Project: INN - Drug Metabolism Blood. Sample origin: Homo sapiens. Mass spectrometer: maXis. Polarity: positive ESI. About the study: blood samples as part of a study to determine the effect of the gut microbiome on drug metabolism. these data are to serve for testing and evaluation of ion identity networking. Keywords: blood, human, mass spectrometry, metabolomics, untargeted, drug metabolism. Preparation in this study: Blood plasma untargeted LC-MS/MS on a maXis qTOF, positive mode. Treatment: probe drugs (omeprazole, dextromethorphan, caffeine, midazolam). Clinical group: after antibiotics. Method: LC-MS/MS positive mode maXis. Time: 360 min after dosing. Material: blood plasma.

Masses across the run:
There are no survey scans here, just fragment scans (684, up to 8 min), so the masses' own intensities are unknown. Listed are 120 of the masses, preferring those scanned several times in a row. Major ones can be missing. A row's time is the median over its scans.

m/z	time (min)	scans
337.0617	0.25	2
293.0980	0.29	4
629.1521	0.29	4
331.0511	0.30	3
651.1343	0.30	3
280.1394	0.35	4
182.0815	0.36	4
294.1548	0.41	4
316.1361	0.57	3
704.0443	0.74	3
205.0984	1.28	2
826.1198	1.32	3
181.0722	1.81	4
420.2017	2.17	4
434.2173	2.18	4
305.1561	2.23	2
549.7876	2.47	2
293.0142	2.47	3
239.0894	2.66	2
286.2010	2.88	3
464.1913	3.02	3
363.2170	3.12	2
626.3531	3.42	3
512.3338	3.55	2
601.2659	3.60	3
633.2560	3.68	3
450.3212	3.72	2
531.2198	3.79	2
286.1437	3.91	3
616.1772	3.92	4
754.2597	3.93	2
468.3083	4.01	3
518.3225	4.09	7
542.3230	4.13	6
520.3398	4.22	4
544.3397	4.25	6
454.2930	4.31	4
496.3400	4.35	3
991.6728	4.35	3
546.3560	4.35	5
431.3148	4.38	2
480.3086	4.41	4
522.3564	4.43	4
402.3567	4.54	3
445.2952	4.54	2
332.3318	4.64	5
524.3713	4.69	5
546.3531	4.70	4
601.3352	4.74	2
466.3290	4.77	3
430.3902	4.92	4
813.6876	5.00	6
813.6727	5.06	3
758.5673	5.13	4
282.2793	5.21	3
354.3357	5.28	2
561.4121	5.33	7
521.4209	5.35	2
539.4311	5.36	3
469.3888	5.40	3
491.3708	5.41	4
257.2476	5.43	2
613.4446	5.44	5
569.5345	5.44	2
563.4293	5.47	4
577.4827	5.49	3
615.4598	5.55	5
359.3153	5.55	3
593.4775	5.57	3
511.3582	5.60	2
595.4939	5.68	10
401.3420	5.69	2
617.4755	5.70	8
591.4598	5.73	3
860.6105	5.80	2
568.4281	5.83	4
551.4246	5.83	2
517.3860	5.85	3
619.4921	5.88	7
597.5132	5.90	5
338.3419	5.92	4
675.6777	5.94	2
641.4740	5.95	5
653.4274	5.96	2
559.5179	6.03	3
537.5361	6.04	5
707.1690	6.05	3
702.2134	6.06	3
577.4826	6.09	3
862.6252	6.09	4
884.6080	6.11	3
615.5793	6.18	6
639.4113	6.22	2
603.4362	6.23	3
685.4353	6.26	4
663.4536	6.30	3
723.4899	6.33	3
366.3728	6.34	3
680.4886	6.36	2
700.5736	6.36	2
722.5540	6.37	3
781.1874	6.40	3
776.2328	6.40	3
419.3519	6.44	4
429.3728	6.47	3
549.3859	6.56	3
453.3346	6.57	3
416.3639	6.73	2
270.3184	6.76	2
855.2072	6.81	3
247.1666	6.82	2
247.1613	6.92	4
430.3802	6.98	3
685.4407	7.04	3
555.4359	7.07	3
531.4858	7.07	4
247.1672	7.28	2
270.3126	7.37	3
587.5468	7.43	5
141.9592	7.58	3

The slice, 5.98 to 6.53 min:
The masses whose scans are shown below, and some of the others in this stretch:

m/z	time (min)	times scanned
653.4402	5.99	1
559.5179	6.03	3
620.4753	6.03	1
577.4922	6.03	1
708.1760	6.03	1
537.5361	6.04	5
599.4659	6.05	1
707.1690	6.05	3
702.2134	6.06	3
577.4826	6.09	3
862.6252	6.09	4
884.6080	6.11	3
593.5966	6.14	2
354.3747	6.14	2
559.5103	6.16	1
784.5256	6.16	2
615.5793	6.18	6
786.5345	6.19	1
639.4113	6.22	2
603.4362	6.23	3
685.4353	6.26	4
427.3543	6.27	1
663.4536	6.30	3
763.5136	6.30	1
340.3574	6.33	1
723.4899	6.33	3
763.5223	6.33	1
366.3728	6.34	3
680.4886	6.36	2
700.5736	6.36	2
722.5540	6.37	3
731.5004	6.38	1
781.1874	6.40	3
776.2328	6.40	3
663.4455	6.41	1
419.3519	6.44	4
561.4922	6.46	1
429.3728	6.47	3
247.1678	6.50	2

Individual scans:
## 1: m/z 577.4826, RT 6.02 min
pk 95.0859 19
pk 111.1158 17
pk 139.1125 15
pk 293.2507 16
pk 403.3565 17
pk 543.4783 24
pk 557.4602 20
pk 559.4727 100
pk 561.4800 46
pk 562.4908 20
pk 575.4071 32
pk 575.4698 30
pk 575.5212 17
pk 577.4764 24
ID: Tentative composition C36H65O5+.

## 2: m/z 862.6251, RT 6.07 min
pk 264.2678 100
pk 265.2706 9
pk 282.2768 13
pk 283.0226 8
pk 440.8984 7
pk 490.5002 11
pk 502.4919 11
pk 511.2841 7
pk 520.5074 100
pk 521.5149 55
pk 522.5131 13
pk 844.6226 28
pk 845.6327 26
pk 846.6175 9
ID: Probably Hex2Cer 34:1;O2, C46H87NO13, as [M+H]+. A better scan would help confirm this. Estimated probability 0.76.
Annotated peaks:
  264.2678: C18H34N+
  490.5002: C33H64NO+
  520.5074: C34H66NO2+

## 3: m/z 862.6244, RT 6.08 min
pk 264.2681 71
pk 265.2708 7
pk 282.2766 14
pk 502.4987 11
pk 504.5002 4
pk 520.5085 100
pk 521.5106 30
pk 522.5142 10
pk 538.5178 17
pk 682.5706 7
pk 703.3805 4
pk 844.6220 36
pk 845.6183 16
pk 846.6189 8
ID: C46H87NO13, seen as [M+H]+: Hex2Cer 18:1;O2/16:0.
Annotated peaks:
  264.2681: C18H34N+
  502.4987: C34H64NO+
  520.5085: C34H66NO2+
  538.5178: C34H68NO3+

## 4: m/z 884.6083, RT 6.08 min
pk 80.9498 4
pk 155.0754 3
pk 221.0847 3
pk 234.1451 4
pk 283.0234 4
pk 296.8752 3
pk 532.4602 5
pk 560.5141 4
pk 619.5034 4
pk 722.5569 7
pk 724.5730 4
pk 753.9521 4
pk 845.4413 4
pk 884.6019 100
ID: Appears at about the same time as scan 2, and together they fit one molecule, C46H87NO13, as [M+H]+ there and [M+Na]+ here. That would make the ion C46H87NNaO13+.

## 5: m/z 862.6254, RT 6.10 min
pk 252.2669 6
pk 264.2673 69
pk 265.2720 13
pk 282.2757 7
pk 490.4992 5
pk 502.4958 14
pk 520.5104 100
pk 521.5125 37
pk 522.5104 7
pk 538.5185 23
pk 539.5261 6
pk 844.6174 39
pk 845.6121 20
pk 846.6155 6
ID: [M+H]+ of Hex2Cer 18:1;O2/16:0, C46H87NO13; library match, given at the level the spectrum supports.
Annotated peaks:
  490.4992: C33H64NO+
  520.5104: C34H66NO2+
  538.5185: C34H68NO3+
  844.6174: C46H86NO12+ loss of H2O

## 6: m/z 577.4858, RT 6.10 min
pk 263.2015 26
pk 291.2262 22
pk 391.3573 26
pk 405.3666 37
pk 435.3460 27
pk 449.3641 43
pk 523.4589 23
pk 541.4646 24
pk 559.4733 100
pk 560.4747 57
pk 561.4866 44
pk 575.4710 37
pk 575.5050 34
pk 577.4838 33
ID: Neutral losses: 2 H2O to 541.4646.

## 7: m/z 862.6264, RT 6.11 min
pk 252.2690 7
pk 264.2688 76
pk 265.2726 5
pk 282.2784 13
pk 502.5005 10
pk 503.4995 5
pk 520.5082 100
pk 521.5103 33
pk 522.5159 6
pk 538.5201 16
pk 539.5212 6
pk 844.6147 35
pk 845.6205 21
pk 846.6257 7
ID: Lipid Hex2Cer 18:1;O2/16:0 (C46H87NO13, [M+H]+), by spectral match. Double-bond positions are not determined.
Annotated peaks:
  252.2690: C17H34N+
  264.2688: C18H34N+
  282.2784: C18H36NO+
  520.5082: C34H66NO2+
  538.5201: C34H68NO3+
  844.6147: C46H86NO12+ loss of H2O
  845.6205: C46H87NO12+•

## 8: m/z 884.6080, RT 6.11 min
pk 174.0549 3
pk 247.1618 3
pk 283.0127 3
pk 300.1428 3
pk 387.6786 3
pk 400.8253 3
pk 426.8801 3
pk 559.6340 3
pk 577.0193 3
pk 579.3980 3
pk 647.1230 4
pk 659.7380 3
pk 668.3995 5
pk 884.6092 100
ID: Elutes with scan 2, and the two masses fit one molecule, C46H87NO13, as [M+H]+ there and [M+Na]+ here. The ion is then C46H87NNaO13+.

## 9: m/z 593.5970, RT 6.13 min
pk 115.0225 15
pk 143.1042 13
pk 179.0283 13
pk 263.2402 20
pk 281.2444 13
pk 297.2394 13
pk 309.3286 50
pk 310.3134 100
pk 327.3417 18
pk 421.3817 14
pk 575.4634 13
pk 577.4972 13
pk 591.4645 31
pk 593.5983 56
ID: Likely formula C38H76N2O2 ([M+H]+, ion C38H77N2O2+).

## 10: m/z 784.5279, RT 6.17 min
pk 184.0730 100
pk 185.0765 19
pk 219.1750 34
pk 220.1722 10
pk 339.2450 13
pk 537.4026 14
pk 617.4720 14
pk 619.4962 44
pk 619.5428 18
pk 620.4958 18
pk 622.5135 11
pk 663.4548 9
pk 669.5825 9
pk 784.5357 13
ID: A weak lead: PC 38:8, C46H76NO8P, [M+H-H2O]+. Estimated probability 0.59.
Annotated peaks:
  184.0730: C5H15NO4P+
  219.1750: C15H23O+
  617.4720: C45H61O+
  619.4962: C41H65NO3+•
  619.5428: C43H71O2+
  663.4548: C42H64O4P+
  784.5357: C46H75NO7P+ (precursor)

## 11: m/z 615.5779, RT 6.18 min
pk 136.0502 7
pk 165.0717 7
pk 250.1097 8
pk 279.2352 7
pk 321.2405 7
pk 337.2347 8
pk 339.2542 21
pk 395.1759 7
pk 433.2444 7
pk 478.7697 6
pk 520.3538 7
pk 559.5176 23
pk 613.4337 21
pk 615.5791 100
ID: Comes out with scan 9, and together they fit one molecule, C38H76N2O2, as [M+H]+ there and [M+Na]+ here. The ion is then C38H76N2NaO2+.

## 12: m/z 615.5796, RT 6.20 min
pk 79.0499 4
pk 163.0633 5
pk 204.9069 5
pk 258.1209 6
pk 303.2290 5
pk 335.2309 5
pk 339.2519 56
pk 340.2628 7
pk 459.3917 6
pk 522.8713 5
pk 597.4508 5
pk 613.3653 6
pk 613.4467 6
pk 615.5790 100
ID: Appears at about the same time as scan 9, and together they fit one molecule, C38H76N2O2, as [M+H]+ there and [M+Na]+ here. The ion is then C38H76N2NaO2+.

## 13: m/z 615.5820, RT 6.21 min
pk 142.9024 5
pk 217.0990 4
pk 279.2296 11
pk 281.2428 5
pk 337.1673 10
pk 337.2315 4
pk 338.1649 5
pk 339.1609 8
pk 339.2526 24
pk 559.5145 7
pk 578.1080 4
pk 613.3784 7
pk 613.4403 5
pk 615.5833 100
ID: Comes out with scan 9, and together they fit one molecule, C38H76N2O2, as [M+H]+ there and [M+Na]+ here. The ion is then C38H76N2NaO2+.

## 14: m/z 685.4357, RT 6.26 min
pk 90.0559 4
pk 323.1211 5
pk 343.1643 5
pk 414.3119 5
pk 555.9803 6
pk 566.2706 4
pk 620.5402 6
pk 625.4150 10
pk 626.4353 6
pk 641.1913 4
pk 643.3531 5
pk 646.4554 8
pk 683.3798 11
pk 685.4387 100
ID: Composition C42H63NaO4P+; not identified further. This ion alone may not settle the call.

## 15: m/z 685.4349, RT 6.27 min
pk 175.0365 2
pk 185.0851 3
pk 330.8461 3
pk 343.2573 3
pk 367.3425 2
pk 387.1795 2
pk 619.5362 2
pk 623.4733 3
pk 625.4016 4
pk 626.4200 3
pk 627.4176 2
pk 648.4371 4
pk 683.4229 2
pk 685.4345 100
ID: Composition C42H63NaO4P+; not identified further. This ion alone may not settle the call.

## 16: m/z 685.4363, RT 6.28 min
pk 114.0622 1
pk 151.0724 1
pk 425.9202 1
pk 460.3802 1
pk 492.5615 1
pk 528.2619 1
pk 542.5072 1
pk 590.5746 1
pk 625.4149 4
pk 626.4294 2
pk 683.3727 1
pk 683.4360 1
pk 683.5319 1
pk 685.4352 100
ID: Composition C42H63NaO4P+; not identified further. This ion alone may not settle the call.

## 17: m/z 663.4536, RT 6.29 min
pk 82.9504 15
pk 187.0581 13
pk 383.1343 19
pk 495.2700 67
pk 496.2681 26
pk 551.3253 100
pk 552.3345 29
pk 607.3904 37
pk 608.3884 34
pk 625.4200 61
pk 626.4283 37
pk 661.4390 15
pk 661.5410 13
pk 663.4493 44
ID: Composition C42H64O4P+; not identified further.

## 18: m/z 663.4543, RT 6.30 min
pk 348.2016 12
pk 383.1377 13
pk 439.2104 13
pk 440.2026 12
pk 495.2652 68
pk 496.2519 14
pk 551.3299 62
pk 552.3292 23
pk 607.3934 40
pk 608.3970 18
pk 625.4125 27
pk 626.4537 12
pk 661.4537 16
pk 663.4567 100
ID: [M+H]+ of C42H63O4P; a weak lead is Tris(2,4-di-tert-butylphenyl)phosphate, CC(C)(C)c1ccc(OP(=O)(Oc2ccc(C(C)(C)C)cc2C(C)(C)C)Oc2ccc(C(C)(C)C)cc2C(C)(C)C)c(C(C)(C)C)c1 or something close to it.

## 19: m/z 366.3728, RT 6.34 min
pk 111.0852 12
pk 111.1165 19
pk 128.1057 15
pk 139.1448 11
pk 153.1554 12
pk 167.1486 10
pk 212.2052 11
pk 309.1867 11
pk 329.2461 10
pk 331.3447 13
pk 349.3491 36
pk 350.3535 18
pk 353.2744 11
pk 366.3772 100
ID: Fragments with one fitting formula: 111.1165 C8H15+.

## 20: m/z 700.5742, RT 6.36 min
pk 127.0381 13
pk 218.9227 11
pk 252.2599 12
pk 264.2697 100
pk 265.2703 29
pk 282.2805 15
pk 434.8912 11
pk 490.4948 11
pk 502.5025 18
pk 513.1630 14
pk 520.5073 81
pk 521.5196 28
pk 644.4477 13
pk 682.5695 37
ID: [M+H]+ of HexCer 18:1;O2/16:0, C40H77NO8 (rule-based lipid annotation).
Annotated peaks:
  127.0381: C6H7O3+
  520.5073: C34H66NO2+

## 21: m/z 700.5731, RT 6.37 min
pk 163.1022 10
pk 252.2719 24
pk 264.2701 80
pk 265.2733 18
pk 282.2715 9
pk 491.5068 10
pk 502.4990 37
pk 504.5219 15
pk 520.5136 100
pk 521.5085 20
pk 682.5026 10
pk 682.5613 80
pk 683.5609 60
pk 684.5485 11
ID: HexCer 18:1;O2/16:0, C40H77NO8, [M+H]+; hexosylceramide by its class-specific fragments.
Annotated peaks:
  502.4990: C34H64NO+
  521.5085: C38H65+
  682.5613: C40H76NO7+ loss of H2O

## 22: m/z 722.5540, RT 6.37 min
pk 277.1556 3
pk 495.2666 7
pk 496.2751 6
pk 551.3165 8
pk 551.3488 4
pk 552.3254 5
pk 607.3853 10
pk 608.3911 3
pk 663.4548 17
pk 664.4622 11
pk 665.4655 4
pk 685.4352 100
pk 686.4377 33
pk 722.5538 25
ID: Appears at about the same time as scan 20, and the two masses fit one molecule, C40H77NO8, as [M+H]+ there and [M+Na]+ here. So this ion is probably C40H77NNaO8+.

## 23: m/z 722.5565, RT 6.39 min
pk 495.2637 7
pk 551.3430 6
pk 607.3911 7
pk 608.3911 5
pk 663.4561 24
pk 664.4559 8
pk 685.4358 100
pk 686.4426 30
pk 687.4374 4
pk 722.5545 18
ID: Elutes with scan 20, and the two masses fit one molecule, C40H77NO8, as [M+H]+ there and [M+Na]+ here. So this ion is probably C40H77NNaO8+.

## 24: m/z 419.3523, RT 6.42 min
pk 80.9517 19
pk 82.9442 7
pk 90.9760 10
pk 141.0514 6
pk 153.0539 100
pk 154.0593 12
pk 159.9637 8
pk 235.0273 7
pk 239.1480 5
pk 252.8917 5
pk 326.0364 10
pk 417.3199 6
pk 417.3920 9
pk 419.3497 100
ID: Tentative composition C27H47O3+. Estimated probability 0.59.
Annotated peaks:
  153.0539: C8H9O3+
  419.3497: C27H47O3+ (precursor)

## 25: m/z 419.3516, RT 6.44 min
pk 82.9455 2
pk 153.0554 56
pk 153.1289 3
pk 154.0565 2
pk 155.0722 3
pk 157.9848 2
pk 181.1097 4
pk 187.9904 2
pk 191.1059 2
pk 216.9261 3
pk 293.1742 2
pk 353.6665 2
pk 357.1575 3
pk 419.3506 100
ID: Tentative composition C27H47O3+. Estimated probability 0.79.
Annotated peaks:
  153.0554: C8H9O3+
  191.1059: C12H15O2+
  419.3506: C27H47O3+ (precursor)

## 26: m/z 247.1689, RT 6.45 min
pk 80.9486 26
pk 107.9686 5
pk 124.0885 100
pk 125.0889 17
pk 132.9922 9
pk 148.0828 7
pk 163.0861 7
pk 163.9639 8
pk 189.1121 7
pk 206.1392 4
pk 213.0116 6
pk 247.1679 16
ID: Tentative composition C16H23O2+. A better scan would help confirm this. Estimated probability 0.80.

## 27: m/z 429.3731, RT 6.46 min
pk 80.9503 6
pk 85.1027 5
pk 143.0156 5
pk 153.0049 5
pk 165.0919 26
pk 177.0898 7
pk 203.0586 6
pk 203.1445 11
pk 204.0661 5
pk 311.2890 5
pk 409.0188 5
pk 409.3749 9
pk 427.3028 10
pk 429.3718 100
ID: Tentative composition C29H49O2+.

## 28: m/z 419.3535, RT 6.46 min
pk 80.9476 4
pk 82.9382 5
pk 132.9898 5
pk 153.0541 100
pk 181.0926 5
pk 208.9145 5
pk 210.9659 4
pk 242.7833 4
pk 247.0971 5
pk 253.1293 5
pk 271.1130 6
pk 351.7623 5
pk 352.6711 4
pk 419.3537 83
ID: Tentative composition C27H47O3+. A better scan would help confirm this. Estimated probability 0.77.
Annotated peaks:
  153.0541: C8H9O3+
  419.3537: C27H47O3+ (precursor)

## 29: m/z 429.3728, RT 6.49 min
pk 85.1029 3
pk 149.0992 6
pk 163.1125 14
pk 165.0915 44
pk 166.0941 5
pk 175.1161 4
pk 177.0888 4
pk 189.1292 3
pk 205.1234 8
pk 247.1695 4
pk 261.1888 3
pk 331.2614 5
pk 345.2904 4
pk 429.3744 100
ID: Composition C29H49O2+; not identified further. Estimated probability 0.99.
Annotated peaks:
  163.1125: C11H15O+
  165.0915: C10H13O2+
  247.1695: C16H23O2+
  429.3744: C29H49O2+ (precursor)

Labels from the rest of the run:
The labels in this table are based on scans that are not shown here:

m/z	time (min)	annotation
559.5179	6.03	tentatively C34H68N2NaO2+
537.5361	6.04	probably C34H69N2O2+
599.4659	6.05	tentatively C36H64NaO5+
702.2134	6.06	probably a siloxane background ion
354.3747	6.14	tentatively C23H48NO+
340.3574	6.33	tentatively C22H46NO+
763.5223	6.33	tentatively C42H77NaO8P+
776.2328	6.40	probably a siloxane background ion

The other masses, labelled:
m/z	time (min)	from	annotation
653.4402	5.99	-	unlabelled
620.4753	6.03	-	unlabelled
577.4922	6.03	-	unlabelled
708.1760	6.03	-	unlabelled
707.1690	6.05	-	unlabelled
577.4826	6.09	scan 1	tentatively C36H65O5+
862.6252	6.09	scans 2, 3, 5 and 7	likely Hex2Cer 34:1;O2, C46H87NO13 [M+H]+
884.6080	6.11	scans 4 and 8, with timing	probably [M+Na]+ of the molecule that gives 862.6252 (likely Hex2Cer 34:1;O2)
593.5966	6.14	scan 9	probably C38H76N2O2 [M+H]+
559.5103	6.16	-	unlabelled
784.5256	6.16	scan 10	tentatively PC 38:8, C46H76NO8P [M+H-H2O]+
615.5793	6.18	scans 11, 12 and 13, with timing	probably [M+Na]+ of the molecule that gives 593.5966 (C38H76N2O2)
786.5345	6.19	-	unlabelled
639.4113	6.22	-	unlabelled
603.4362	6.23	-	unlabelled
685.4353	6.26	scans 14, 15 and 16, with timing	probably [M+Na]+ of the molecule that gives 663.4536 (tentatively Tris(2,4-di-tert-butylphenyl)phosphate or an isomer), usually a lab contaminant
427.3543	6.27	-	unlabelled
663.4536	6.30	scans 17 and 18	tentatively Tris(2,4-di-tert-butylphenyl)phosphate or an isomer, C42H63O4P [M+H]+, usually a lab contaminant
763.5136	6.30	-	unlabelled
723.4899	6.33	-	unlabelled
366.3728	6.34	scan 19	unlabelled
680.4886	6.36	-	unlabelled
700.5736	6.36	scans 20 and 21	HexCer 18:1;O2/16:0, C40H77NO8 [M+H]+
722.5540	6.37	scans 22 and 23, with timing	probably [M+Na]+ of the molecule that gives 700.5736 (HexCer 18:1;O2/16:0)
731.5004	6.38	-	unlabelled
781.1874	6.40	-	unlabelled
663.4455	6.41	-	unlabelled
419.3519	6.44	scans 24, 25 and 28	tentatively C27H47O3+
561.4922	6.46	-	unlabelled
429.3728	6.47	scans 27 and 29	tentatively C29H49O2+
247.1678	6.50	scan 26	tentatively C16H23O2+

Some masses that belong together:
- At 6.09 min, 2 masses probably come from one molecule, likely Hex2Cer 34:1;O2 (C46H87NO13): 862.6252 [M+H]+ and 884.6080 [M+Na]+.
- At 6.14 min, 2 masses probably come from one molecule, C38H76N2O2: 593.5966 [M+H]+ and 615.5793 [M+Na]+.
- At 6.30 min, 2 masses probably come from one molecule, tentatively Tris(2,4-di-tert-butylphenyl)phosphate or an isomer (C42H63O4P), usually a lab contaminant: 663.4536 [M+H]+ and 685.4353 [M+Na]+.
- At 6.36 min, 2 masses probably come from one molecule, HexCer 18:1;O2/16:0 (C40H77NO8): 700.5736 [M+H]+ and 722.5540 [M+Na]+.